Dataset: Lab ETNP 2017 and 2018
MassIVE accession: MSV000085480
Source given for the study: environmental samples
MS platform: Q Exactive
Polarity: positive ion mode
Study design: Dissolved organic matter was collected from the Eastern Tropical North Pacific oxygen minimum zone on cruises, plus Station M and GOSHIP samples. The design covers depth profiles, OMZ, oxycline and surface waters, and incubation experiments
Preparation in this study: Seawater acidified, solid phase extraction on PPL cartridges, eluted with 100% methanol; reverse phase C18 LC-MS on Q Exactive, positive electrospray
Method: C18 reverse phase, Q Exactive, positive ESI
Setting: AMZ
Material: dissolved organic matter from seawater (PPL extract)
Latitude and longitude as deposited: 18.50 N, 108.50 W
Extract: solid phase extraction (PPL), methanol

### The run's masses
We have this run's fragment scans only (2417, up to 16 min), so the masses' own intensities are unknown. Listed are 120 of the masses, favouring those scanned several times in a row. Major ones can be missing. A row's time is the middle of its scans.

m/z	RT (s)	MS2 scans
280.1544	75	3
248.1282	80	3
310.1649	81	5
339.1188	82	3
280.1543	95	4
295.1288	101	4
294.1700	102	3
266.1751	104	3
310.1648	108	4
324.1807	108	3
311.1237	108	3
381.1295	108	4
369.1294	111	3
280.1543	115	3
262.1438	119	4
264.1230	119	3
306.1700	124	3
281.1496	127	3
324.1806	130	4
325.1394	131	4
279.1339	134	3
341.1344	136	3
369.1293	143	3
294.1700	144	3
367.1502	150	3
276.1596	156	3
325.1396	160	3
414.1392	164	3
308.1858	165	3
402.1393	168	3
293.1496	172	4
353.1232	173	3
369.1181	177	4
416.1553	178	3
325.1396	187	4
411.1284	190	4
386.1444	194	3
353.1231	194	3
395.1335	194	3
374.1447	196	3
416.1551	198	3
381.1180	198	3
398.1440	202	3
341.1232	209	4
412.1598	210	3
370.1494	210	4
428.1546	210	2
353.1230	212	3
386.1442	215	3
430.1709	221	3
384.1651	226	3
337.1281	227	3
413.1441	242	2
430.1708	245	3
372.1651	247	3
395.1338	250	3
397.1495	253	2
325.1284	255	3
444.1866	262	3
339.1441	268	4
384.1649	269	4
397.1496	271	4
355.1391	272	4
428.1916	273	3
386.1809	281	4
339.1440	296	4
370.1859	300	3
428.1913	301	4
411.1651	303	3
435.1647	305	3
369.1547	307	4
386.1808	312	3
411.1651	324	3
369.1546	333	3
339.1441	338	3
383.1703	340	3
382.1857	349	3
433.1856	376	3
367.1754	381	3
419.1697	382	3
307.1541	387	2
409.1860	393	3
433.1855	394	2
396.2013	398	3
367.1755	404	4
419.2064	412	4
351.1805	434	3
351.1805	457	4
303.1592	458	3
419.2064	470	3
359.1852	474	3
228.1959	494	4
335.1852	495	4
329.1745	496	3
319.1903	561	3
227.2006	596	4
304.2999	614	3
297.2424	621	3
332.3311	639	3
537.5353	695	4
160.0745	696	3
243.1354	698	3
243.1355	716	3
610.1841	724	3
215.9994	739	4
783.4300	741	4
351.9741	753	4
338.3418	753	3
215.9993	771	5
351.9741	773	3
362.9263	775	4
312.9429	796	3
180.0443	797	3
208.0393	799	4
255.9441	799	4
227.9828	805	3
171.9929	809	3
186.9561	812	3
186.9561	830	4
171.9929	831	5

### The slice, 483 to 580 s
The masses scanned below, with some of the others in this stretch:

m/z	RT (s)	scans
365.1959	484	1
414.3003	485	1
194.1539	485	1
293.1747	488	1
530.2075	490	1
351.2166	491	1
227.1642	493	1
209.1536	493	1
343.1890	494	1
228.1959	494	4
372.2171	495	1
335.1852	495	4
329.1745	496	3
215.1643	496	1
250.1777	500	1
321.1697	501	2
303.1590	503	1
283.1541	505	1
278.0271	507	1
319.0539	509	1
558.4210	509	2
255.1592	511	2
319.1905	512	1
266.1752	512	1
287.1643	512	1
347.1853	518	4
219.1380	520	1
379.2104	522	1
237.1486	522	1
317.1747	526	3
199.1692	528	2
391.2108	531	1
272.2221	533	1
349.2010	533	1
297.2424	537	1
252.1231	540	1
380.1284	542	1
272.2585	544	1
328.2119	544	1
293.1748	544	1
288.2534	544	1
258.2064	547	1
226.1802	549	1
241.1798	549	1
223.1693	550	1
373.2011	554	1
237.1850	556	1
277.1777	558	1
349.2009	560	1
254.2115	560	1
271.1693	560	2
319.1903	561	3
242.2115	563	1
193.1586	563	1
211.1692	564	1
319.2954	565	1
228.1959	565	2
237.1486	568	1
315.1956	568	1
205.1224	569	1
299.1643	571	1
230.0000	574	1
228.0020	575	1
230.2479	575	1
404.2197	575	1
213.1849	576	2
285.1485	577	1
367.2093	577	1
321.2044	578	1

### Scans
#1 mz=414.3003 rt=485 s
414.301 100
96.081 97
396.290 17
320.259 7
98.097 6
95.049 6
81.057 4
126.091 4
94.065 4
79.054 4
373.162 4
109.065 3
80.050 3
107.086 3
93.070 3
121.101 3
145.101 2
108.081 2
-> The ion is C26H40NO3+. (p = 0.99).
Peak assignments: m/z 94.065 C6H8N+; m/z 95.049 C6H7O+; m/z 96.081 C6H10N+; m/z 98.097 C6H12N+; m/z 126.091 C7H12NO+; m/z 320.259 C20H34NO2+ loss of C6H6O; m/z 396.290 C26H38NO2+ loss of H2O; m/z 414.301 precursor

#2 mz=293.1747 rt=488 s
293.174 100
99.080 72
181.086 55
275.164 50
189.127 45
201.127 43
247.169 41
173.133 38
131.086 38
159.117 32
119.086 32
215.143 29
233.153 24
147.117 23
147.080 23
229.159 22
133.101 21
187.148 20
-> The ion is C17H25O4+. (p = 1.00).
Peak assignments: m/z 99.080 C6H11O+; m/z 119.086 C9H11+; m/z 131.086 C10H11+; m/z 133.101 C10H13+; m/z 147.080 C10H11O+; m/z 147.117 C11H15+; m/z 159.117 C12H15+; m/z 173.133 C13H17+; m/z 181.086 C10H13O3+; m/z 187.148 C14H19+; m/z 189.127 C13H17O+; m/z 201.127 C14H17O+ loss of C3H8O3; m/z 215.143 C15H19O+ loss of C2H6O3; m/z 229.159 C16H21O+ loss of CH2O2 + H2O; m/z 233.153 C15H21O2+ loss of C2H4O2; m/z 247.169 C16H23O2+ loss of CH2O2; m/z 275.164 C17H23O3+ loss of H2O; m/z 293.174 precursor

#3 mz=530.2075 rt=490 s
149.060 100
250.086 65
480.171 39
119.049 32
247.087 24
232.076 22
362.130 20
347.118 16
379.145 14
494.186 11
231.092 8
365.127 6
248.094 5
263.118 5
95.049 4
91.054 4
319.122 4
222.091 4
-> Likely formula C33H27N3O4 ([M+H]+, ion C33H28N3O4+). (p = 0.94).
Peak assignments: m/z 91.054 C7H7+; m/z 95.049 C6H7O+; m/z 119.049 C8H7O+; m/z 149.060 C9H9O2+; m/z 231.092 C16H11N2+; m/z 232.076 C16H10NO+; m/z 247.087 C16H11N2O+; m/z 250.086 C16H12NO2+; m/z 263.118 C17H15N2O+; m/z 319.122 C23H15N2+; m/z 347.118 C24H15N2O+; m/z 362.130 C24H16N3O+; m/z 379.145 C25H19N2O2+; m/z 480.171 C32H22N3O2+; m/z 494.186 C33H24N3O2+ loss of 2 H2O

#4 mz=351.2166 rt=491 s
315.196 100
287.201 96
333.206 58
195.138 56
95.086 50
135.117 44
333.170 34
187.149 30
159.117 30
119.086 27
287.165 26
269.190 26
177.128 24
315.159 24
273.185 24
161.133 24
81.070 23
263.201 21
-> The ion is C20H31O5+. (p = 1.00).
Peak assignments: m/z 81.070 C6H9+; m/z 95.086 C7H11+; m/z 119.086 C9H11+; m/z 135.117 C10H15+; m/z 159.117 C12H15+; m/z 161.133 C12H17+; m/z 177.128 C12H17O+; m/z 187.149 C14H19+; m/z 195.138 C12H19O2+; m/z 263.201 C17H27O2+ loss of C3H4O3; m/z 269.190 C19H25O+; m/z 273.185 C18H25O2+ loss of C2H6O3; m/z 287.165 C18H23O3+; m/z 287.201 C19H27O2+ loss of CH2O2 + H2O; m/z 315.196 C20H27O3+ loss of 2 H2O; m/z 333.206 C20H29O4+ loss of H2O

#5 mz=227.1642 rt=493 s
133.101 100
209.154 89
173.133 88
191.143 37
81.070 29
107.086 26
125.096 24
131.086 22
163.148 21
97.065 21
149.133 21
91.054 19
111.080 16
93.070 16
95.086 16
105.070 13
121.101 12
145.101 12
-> The ion is C13H23O3+. (p = 1.00).
Peak assignments: m/z 81.070 C6H9+; m/z 91.054 C7H7+; m/z 93.070 C7H9+; m/z 95.086 C7H11+; m/z 97.065 C6H9O+; m/z 105.070 C8H9+; m/z 107.086 C8H11+; m/z 111.080 C7H11O+; m/z 121.101 C9H13+; m/z 125.096 C8H13O+; m/z 131.086 C10H11+; m/z 133.101 C10H13+; m/z 145.101 C11H13+; m/z 149.133 C11H17+ loss of C2H6O3; m/z 163.148 C12H19+ loss of CH2O2 + H2O; m/z 173.133 C13H17+ loss of 3 H2O; m/z 191.143 C13H19O+ loss of 2 H2O; m/z 209.154 C13H21O2+ loss of H2O

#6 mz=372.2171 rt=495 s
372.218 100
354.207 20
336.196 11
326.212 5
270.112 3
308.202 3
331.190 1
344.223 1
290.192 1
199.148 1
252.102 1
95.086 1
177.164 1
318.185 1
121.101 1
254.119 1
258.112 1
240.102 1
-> The ion is C22H30NO4+. (p = 1.00).
Peak assignments: m/z 95.086 C7H11+; m/z 121.101 C9H13+; m/z 177.164 C13H21+; m/z 199.148 C15H19+; m/z 240.102 C15H14NO2+; m/z 258.112 C15H16NO3+; m/z 270.112 C16H16NO3+; m/z 308.202 C21H26NO+ loss of CH2O2 + H2O; m/z 318.185 C22H24NO+ loss of 3 H2O; m/z 326.212 C21H28NO2+ loss of CH2O2; m/z 331.190 C20H27O4+ loss of C2H3N; m/z 336.196 C22H26NO2+ loss of 2 H2O; m/z 344.223 C21H30NO3+ loss of CO; m/z 354.207 C22H28NO3+ loss of H2O; m/z 372.218 precursor

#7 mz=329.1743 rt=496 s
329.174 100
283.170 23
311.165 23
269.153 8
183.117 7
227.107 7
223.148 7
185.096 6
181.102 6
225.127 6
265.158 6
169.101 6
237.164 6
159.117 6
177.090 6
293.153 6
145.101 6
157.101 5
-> The ion is C20H25O4+. (p = 1.00).
Peak assignments: m/z 145.101 C11H13+; m/z 157.101 C12H13+; m/z 159.117 C12H15+; m/z 169.101 C13H13+; m/z 177.090 C11H13O2+; m/z 181.102 C14H13+; m/z 183.117 C14H15+; m/z 185.096 C13H13O+; m/z 223.148 C17H19+; m/z 225.127 C16H17O+; m/z 227.107 C15H15O2+; m/z 237.164 C18H21+ loss of C2H4O4; m/z 265.158 C19H21O+ loss of CH2O2 + H2O; m/z 269.153 C18H21O2+ loss of C2H4O2; m/z 283.170 C19H23O2+ loss of CH2O2; m/z 293.153 C20H21O2+ loss of 2 H2O; m/z 311.165 C20H23O3+ loss of H2O; m/z 329.174 precursor

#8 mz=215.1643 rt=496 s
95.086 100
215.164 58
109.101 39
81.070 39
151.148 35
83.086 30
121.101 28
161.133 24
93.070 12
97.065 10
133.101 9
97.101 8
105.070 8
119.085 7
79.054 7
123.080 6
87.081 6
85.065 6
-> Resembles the [M+H]+ spectrum of 3-Hydroxydecanoic acid (CCCCCCCC(O)CC(=O)O, m/z 189.1485); the precursor differs by +C2H2. That gives C12H22O3 ([M+H]+). Probably C2H2 more (two carbons and a double bond); the site is not known. The scaffold is a hypothesis.
Peak assignments: m/z 79.054 C6H7+; m/z 81.070 C6H9+; m/z 83.086 C6H11+; m/z 85.065 C5H9O+; m/z 87.081 C5H11O+; m/z 93.070 C7H9+; m/z 95.086 C7H11+; m/z 97.065 C6H9O+; m/z 97.101 C7H13+; m/z 105.070 C8H9+; m/z 109.101 C8H13+; m/z 119.085 C9H11+; m/z 121.101 C9H13+; m/z 133.101 C10H13+; m/z 161.133 C12H17+ loss of 3 H2O; m/z 215.164 precursor

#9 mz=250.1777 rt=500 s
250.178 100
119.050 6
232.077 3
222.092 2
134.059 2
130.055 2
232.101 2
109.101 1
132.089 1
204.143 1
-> The ion is C13H25NNaO2+. This ion alone may not settle the call.

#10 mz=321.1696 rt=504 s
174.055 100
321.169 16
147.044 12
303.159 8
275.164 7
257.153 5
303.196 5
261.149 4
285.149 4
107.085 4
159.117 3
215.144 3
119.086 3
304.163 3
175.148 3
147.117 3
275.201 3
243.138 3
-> Likely formula C18H24O5 ([M+H]+, ion C18H25O5+). Some main peaks are unassigned, so the spectrum may be mixed.

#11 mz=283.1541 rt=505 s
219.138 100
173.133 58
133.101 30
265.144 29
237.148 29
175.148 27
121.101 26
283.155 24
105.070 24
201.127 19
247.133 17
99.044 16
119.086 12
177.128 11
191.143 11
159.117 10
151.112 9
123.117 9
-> The ion is C15H23O5+. (p = 1.00).
Peak assignments: m/z 99.044 C5H7O2+; m/z 105.070 C8H9+; m/z 119.086 C9H11+; m/z 121.101 C9H13+; m/z 123.117 C9H15+; m/z 133.101 C10H13+; m/z 151.112 C10H15O+; m/z 159.117 C12H15+; m/z 173.133 C13H17+; m/z 175.148 C13H19+; m/z 177.128 C12H17O+; m/z 191.143 C13H19O+ loss of C2H4O4; m/z 201.127 C14H17O+; m/z 219.138 C14H19O2+ loss of CH2O2 + H2O; m/z 237.148 C14H21O3+ loss of CH2O2; m/z 247.133 C15H19O3+ loss of 2 H2O; m/z 265.144 C15H21O4+ loss of H2O; m/z 283.155 precursor

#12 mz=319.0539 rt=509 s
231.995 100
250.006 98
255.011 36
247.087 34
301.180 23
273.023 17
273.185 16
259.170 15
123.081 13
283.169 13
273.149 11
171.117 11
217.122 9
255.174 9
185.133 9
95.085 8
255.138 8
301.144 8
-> Small ions: 95.085 C7H11+.

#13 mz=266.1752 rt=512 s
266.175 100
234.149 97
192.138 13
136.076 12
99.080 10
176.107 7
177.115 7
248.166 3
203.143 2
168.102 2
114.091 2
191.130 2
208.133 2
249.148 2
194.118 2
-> The ion is C15H24NO3+. (p = 1.00).
Peak assignments: m/z 99.080 C6H11O+; m/z 136.076 C8H10NO+; m/z 176.107 C11H14NO+ loss of C4H10O2; m/z 192.138 C12H18NO+ loss of C3H6O2; m/z 234.149 C14H20NO2+ loss of CH4O; m/z 266.175 precursor

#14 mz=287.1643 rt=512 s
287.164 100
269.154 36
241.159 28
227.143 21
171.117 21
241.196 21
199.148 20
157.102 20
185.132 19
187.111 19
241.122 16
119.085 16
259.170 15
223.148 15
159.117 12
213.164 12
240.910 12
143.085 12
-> The ion is C18H23O3+. (p = 1.00).
Peak assignments: m/z 119.085 C9H11+; m/z 143.085 C11H11+; m/z 157.102 C12H13+; m/z 159.117 C12H15+; m/z 171.117 C13H15+; m/z 185.132 C14H17+; m/z 187.111 C13H15O+; m/z 199.148 C15H19+ loss of C3H4O3; m/z 213.164 C16H21+ loss of C2H2O3; m/z 223.148 C17H19+ loss of CH2O2 + H2O; m/z 227.143 C16H19O+ loss of C2H4O2; m/z 241.122 C16H17O2+ loss of C2H6O; m/z 241.159 C17H21O+ loss of CH2O2; m/z 259.170 C17H23O2+ loss of CO; m/z 269.154 C18H21O2+ loss of H2O; m/z 287.164 precursor

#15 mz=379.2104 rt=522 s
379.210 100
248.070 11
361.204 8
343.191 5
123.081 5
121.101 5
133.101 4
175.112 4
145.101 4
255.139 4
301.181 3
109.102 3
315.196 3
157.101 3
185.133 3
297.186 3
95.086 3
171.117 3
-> Tentative composition C21H31O6+. This ion alone may not settle the call. (p = 0.89).
Peak assignments: m/z 95.086 C7H11+; m/z 109.102 C8H13+; m/z 121.101 C9H13+; m/z 123.081 C8H11O+; m/z 133.101 C10H13+; m/z 145.101 C11H13+; m/z 157.101 C12H13+; m/z 171.117 C13H15+; m/z 175.112 C12H15O+; m/z 185.133 C14H17+; m/z 297.186 C20H25O2+; m/z 301.181 C19H25O3+ loss of C2H6O3; m/z 315.196 C20H27O3+ loss of CH2O2 + H2O; m/z 343.191 C21H27O4+ loss of 2 H2O; m/z 379.210 precursor

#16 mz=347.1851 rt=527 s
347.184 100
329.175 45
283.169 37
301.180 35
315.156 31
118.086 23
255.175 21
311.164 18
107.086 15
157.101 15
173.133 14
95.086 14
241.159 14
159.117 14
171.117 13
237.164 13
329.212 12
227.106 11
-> Likely formula C20H26O5 ([M+H]+, ion C20H27O5+). (p = 0.84).
Peak assignments: m/z 95.086 C7H11+; m/z 107.086 C8H11+; m/z 157.101 C12H13+; m/z 159.117 C12H15+; m/z 171.117 C13H15+; m/z 173.133 C13H17+; m/z 227.106 C15H15O2+; m/z 237.164 C18H21+; m/z 241.159 C17H21O+; m/z 255.175 C18H23O+ loss of C2H4O4; m/z 283.169 C19H23O2+ loss of CH2O2 + H2O; m/z 301.180 C19H25O3+ loss of CH2O2; m/z 311.164 C20H23O3+ loss of 2 H2O; m/z 329.175 C20H25O4+ loss of H2O; m/z 347.184 precursor

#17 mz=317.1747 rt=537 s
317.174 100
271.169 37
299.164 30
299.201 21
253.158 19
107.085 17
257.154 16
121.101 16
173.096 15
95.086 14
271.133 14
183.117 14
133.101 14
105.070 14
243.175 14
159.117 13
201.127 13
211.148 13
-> Likely formula C19H24O4 ([M+H]+, ion C19H25O4+). (p = 0.72).
Peak assignments: m/z 95.086 C7H11+; m/z 105.070 C8H9+; m/z 107.085 C8H11+; m/z 121.101 C9H13+; m/z 133.101 C10H13+; m/z 159.117 C12H15+; m/z 173.096 C12H13O+; m/z 183.117 C14H15+; m/z 201.127 C14H17O+; m/z 211.148 C16H19+; m/z 243.175 C17H23O+ loss of C2H2O3; m/z 253.158 C18H21O+ loss of CH2O2 + H2O; m/z 257.154 C17H21O2+ loss of C2H4O2; m/z 271.133 C17H19O3+ loss of C2H6O; m/z 271.169 C18H23O2+ loss of CH2O2; m/z 299.164 C19H23O3+ loss of H2O; m/z 317.174 precursor

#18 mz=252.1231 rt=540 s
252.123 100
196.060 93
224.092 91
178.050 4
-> Likely CCOC(=O)c1cc(C(=O)OCC)c(C)nc1C (C13H17NO4, [M+H]+). (p = 0.73).
Peak assignments: m/z 196.060 C9H10NO4+ loss of C4H8; m/z 224.092 C11H14NO4+ loss of C2H4; m/z 252.123 precursor
Possible structures for C13H17NO4 [M+H]+ (probability): CCOC(=O)c1cc(C(=O)OCC)c(C)nc1C (0.73); diethyl 2-ethylpyridine-3,5-dicarboxylate, CCOC(=O)c1cnc(CC)c(C(=O)OCC)c1 (0.08); none of these (0.19)

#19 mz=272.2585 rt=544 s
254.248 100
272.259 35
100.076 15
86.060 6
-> Likely formula C16H33NO2 ([M+H]+, ion C16H34NO2+). (p = 0.81).
Peak assignments: m/z 86.060 C4H8NO+; m/z 100.076 C5H10NO+; m/z 254.248 C16H32NO+ loss of H2O; m/z 272.259 precursor
Possible structures for C16H33NO2 [M+H]+ (probability): CCCCCCCCCCCCN1CCOC(O)C1 (in silico) (0.11); none of these (0.89)

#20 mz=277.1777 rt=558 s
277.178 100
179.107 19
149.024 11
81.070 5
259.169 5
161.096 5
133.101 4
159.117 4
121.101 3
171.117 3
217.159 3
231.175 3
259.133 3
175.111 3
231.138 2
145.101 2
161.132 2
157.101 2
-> Likely formula C15H26O3 ([M+Na]+, ion C15H26NaO3+). A better scan would help confirm this. (p = 0.80).
Peak assignments: m/z 81.070 C6H9+; m/z 121.101 C9H13+; m/z 133.101 C10H13+; m/z 145.101 C11H13+; m/z 157.101 C12H13+; m/z 159.117 C12H15+; m/z 161.132 C12H17+; m/z 171.117 C13H15+; m/z 175.111 C12H15O+; m/z 179.107 C11H15O2+; m/z 217.159 C15H21O+; m/z 277.178 precursor

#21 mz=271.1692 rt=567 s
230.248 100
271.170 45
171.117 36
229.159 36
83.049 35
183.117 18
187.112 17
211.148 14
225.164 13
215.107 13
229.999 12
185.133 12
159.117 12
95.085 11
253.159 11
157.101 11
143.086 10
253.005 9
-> The ion is C18H23O2+. (p = 0.99).
Peak assignments: m/z 83.049 C5H7O+; m/z 95.085 C7H11+; m/z 143.086 C11H11+; m/z 157.101 C12H13+; m/z 159.117 C12H15+; m/z 171.117 C13H15+; m/z 183.117 C14H15+ loss of C4H8O2; m/z 185.133 C14H17+ loss of C4H6O2; m/z 187.112 C13H15O+ loss of C5H8O; m/z 211.148 C16H19+ loss of C2H4O2; m/z 215.107 C14H15O2+ loss of C4H8; m/z 225.164 C17H21+ loss of CH2O2; m/z 229.159 C16H21O+ loss of C2H2O; m/z 253.159 C18H21O+ loss of H2O; m/z 271.170 precursor

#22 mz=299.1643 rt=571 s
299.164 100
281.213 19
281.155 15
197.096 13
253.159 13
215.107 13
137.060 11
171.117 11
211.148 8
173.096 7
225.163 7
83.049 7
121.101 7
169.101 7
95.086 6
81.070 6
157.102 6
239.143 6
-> The ion is C19H23O3+. (p = 0.99).
Peak assignments: m/z 81.070 C6H9+; m/z 83.049 C5H7O+; m/z 95.086 C7H11+; m/z 121.101 C9H13+; m/z 137.060 C8H9O2+; m/z 157.102 C12H13+; m/z 169.101 C13H13+; m/z 171.117 C13H15+; m/z 173.096 C12H13O+; m/z 197.096 C14H13O+; m/z 211.148 C16H19+ loss of C3H4O3; m/z 215.107 C14H15O2+ loss of C5H8O; m/z 225.163 C17H21+ loss of C2H2O3; m/z 239.143 C17H19O+ loss of C2H4O2; m/z 253.159 C18H21O+ loss of CH2O2; m/z 299.164 precursor

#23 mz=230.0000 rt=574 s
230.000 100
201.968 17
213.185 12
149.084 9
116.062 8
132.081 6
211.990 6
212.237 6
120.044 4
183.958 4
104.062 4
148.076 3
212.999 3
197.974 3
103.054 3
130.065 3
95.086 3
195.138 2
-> Losses from the precursor: H2O to 211.990, C2H4 to 201.968, CH4O to 197.974, C2H6O to 183.958.

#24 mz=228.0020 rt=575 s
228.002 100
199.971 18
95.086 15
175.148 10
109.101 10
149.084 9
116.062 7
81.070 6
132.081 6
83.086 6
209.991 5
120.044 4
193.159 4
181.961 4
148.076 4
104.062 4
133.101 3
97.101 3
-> Likely formula C9H10BrNO ([M+H]+, ion C9H11BrNO+). (p = 0.84).
Peak assignments: m/z 81.070 C6H9+; m/z 83.086 C6H11+; m/z 95.086 C7H11+; m/z 104.062 C8H8+•; m/z 116.062 C9H8+•; m/z 120.044 C7H6NO+; m/z 132.081 C9H10N+ loss of HBrO; m/z 148.076 C9H10NO+ loss of HBr; m/z 149.084 C9H11NO+•; m/z 199.971 C7H7BrNO+ loss of C2H4; m/z 209.991 C9H9BrN+ loss of H2O; m/z 228.002 precursor

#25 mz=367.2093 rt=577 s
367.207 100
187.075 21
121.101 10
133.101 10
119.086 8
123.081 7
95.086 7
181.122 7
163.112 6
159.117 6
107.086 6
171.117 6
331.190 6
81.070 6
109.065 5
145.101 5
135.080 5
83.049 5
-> Likely formula C18H32O6 ([M+Na]+, ion C18H32NaO6+). This ion alone may not settle the call. (p = 0.85).
Peak assignments: m/z 81.070 C6H9+; m/z 83.049 C5H7O+; m/z 95.086 C7H11+; m/z 107.086 C8H11+; m/z 109.065 C7H9O+; m/z 119.086 C9H11+; m/z 121.101 C9H13+; m/z 123.081 C8H11O+; m/z 133.101 C10H13+; m/z 135.080 C9H11O+; m/z 145.101 C11H13+; m/z 159.117 C12H15+; m/z 163.112 C11H15O+; m/z 171.117 C13H15+; m/z 181.122 C11H17O2+; m/z 187.075 C12H11O2+; m/z 367.207 precursor

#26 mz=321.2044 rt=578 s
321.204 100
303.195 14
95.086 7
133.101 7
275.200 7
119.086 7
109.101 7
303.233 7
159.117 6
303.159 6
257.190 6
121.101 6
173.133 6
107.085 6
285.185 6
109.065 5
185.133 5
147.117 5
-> Tentative composition C17H30NaO4+. This ion alone may not settle the call. (p = 0.58).
Peak assignments: m/z 95.086 C7H11+; m/z 107.085 C8H11+; m/z 109.065 C7H9O+; m/z 109.101 C8H13+; m/z 119.086 C9H11+; m/z 121.101 C9H13+; m/z 133.101 C10H13+; m/z 147.117 C11H15+; m/z 159.117 C12H15+; m/z 173.133 C13H17+; m/z 185.133 C14H17+; m/z 321.204 precursor

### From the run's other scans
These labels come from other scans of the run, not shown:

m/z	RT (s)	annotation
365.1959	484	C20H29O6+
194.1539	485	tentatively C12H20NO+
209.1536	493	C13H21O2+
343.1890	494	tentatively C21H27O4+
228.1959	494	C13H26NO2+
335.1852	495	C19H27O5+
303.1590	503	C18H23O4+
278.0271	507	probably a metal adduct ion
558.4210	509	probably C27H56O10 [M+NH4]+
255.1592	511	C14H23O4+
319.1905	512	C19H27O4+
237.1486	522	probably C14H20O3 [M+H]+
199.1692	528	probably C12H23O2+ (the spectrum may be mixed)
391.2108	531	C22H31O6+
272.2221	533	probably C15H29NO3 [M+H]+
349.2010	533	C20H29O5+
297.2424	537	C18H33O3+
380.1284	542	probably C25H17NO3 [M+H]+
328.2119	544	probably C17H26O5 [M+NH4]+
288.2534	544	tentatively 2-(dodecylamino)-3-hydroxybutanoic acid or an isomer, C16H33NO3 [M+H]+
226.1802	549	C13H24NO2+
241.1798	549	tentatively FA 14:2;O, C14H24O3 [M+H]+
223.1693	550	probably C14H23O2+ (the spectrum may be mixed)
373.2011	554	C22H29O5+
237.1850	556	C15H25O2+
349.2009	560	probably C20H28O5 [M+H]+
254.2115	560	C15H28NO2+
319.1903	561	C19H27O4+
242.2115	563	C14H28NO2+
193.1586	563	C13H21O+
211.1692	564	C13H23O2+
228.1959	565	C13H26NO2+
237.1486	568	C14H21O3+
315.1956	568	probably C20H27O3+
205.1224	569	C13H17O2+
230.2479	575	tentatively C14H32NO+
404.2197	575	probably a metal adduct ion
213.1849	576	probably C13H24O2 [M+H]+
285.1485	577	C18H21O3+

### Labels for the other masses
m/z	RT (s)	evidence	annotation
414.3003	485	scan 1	C26H40NO3+
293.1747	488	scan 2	C17H25O4+
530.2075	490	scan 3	probably C33H27N3O4 [M+H]+
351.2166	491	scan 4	C20H31O5+
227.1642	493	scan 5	C13H23O3+
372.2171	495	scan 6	C22H30NO4+
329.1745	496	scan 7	C20H25O4+
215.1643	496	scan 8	probably C12H22O3 [M+H]+
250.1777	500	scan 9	probably C13H25NNaO2+
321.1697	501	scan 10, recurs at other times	probably C18H24O5 [M+H]+ (the spectrum may be mixed) (perhaps background, or a peak's tail)
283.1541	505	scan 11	C15H23O5+
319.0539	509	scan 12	unknown
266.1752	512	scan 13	C15H24NO3+
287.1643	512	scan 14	C18H23O3+
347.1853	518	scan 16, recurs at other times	probably C20H26O5 [M+H]+ (perhaps background, or a peak's tail)
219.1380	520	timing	probably [M+H-H2O]+ of the molecule that gives 237.1486 (C14H20O3)
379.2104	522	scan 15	tentatively C21H31O6+
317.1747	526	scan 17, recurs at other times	probably C19H24O4 [M+H]+ (perhaps background, or a peak's tail)
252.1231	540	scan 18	likely CCOC(=O)c1cc(C(=O)OCC)c(C)nc1C, C13H17NO4 [M+H]+
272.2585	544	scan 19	probably C16H33NO2 [M+H]+
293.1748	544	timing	probably [M+H-H2O]+ of the molecule that gives 328.2119 (C17H26O5)
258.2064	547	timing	probably [M+NH4]+ of the molecule that gives 241.1798 (tentatively FA 14:2;O)
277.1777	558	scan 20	probably C15H26O3 [M+Na]+
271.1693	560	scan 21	C18H23O2+
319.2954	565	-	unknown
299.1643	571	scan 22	C19H23O3+
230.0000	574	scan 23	unknown
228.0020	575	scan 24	probably C9H10BrNO [M+H]+
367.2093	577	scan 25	probably C18H32O6 [M+Na]+
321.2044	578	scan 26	tentatively C17H30NaO4+

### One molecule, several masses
- At 522 s, 2 masses probably come from one molecule, C14H20O3: 237.1486 [M+H]+ and 219.1380 [M+H-H2O]+.
- At 544 s, 2 masses probably come from one molecule, C17H26O5: 328.2119 [M+NH4]+ and 293.1748 [M+H-H2O]+.
- At 549 s, 2 masses probably come from one molecule, tentatively FA 14:2;O (C14H24O3): 241.1798 [M+H]+ and 258.2064 [M+NH4]+.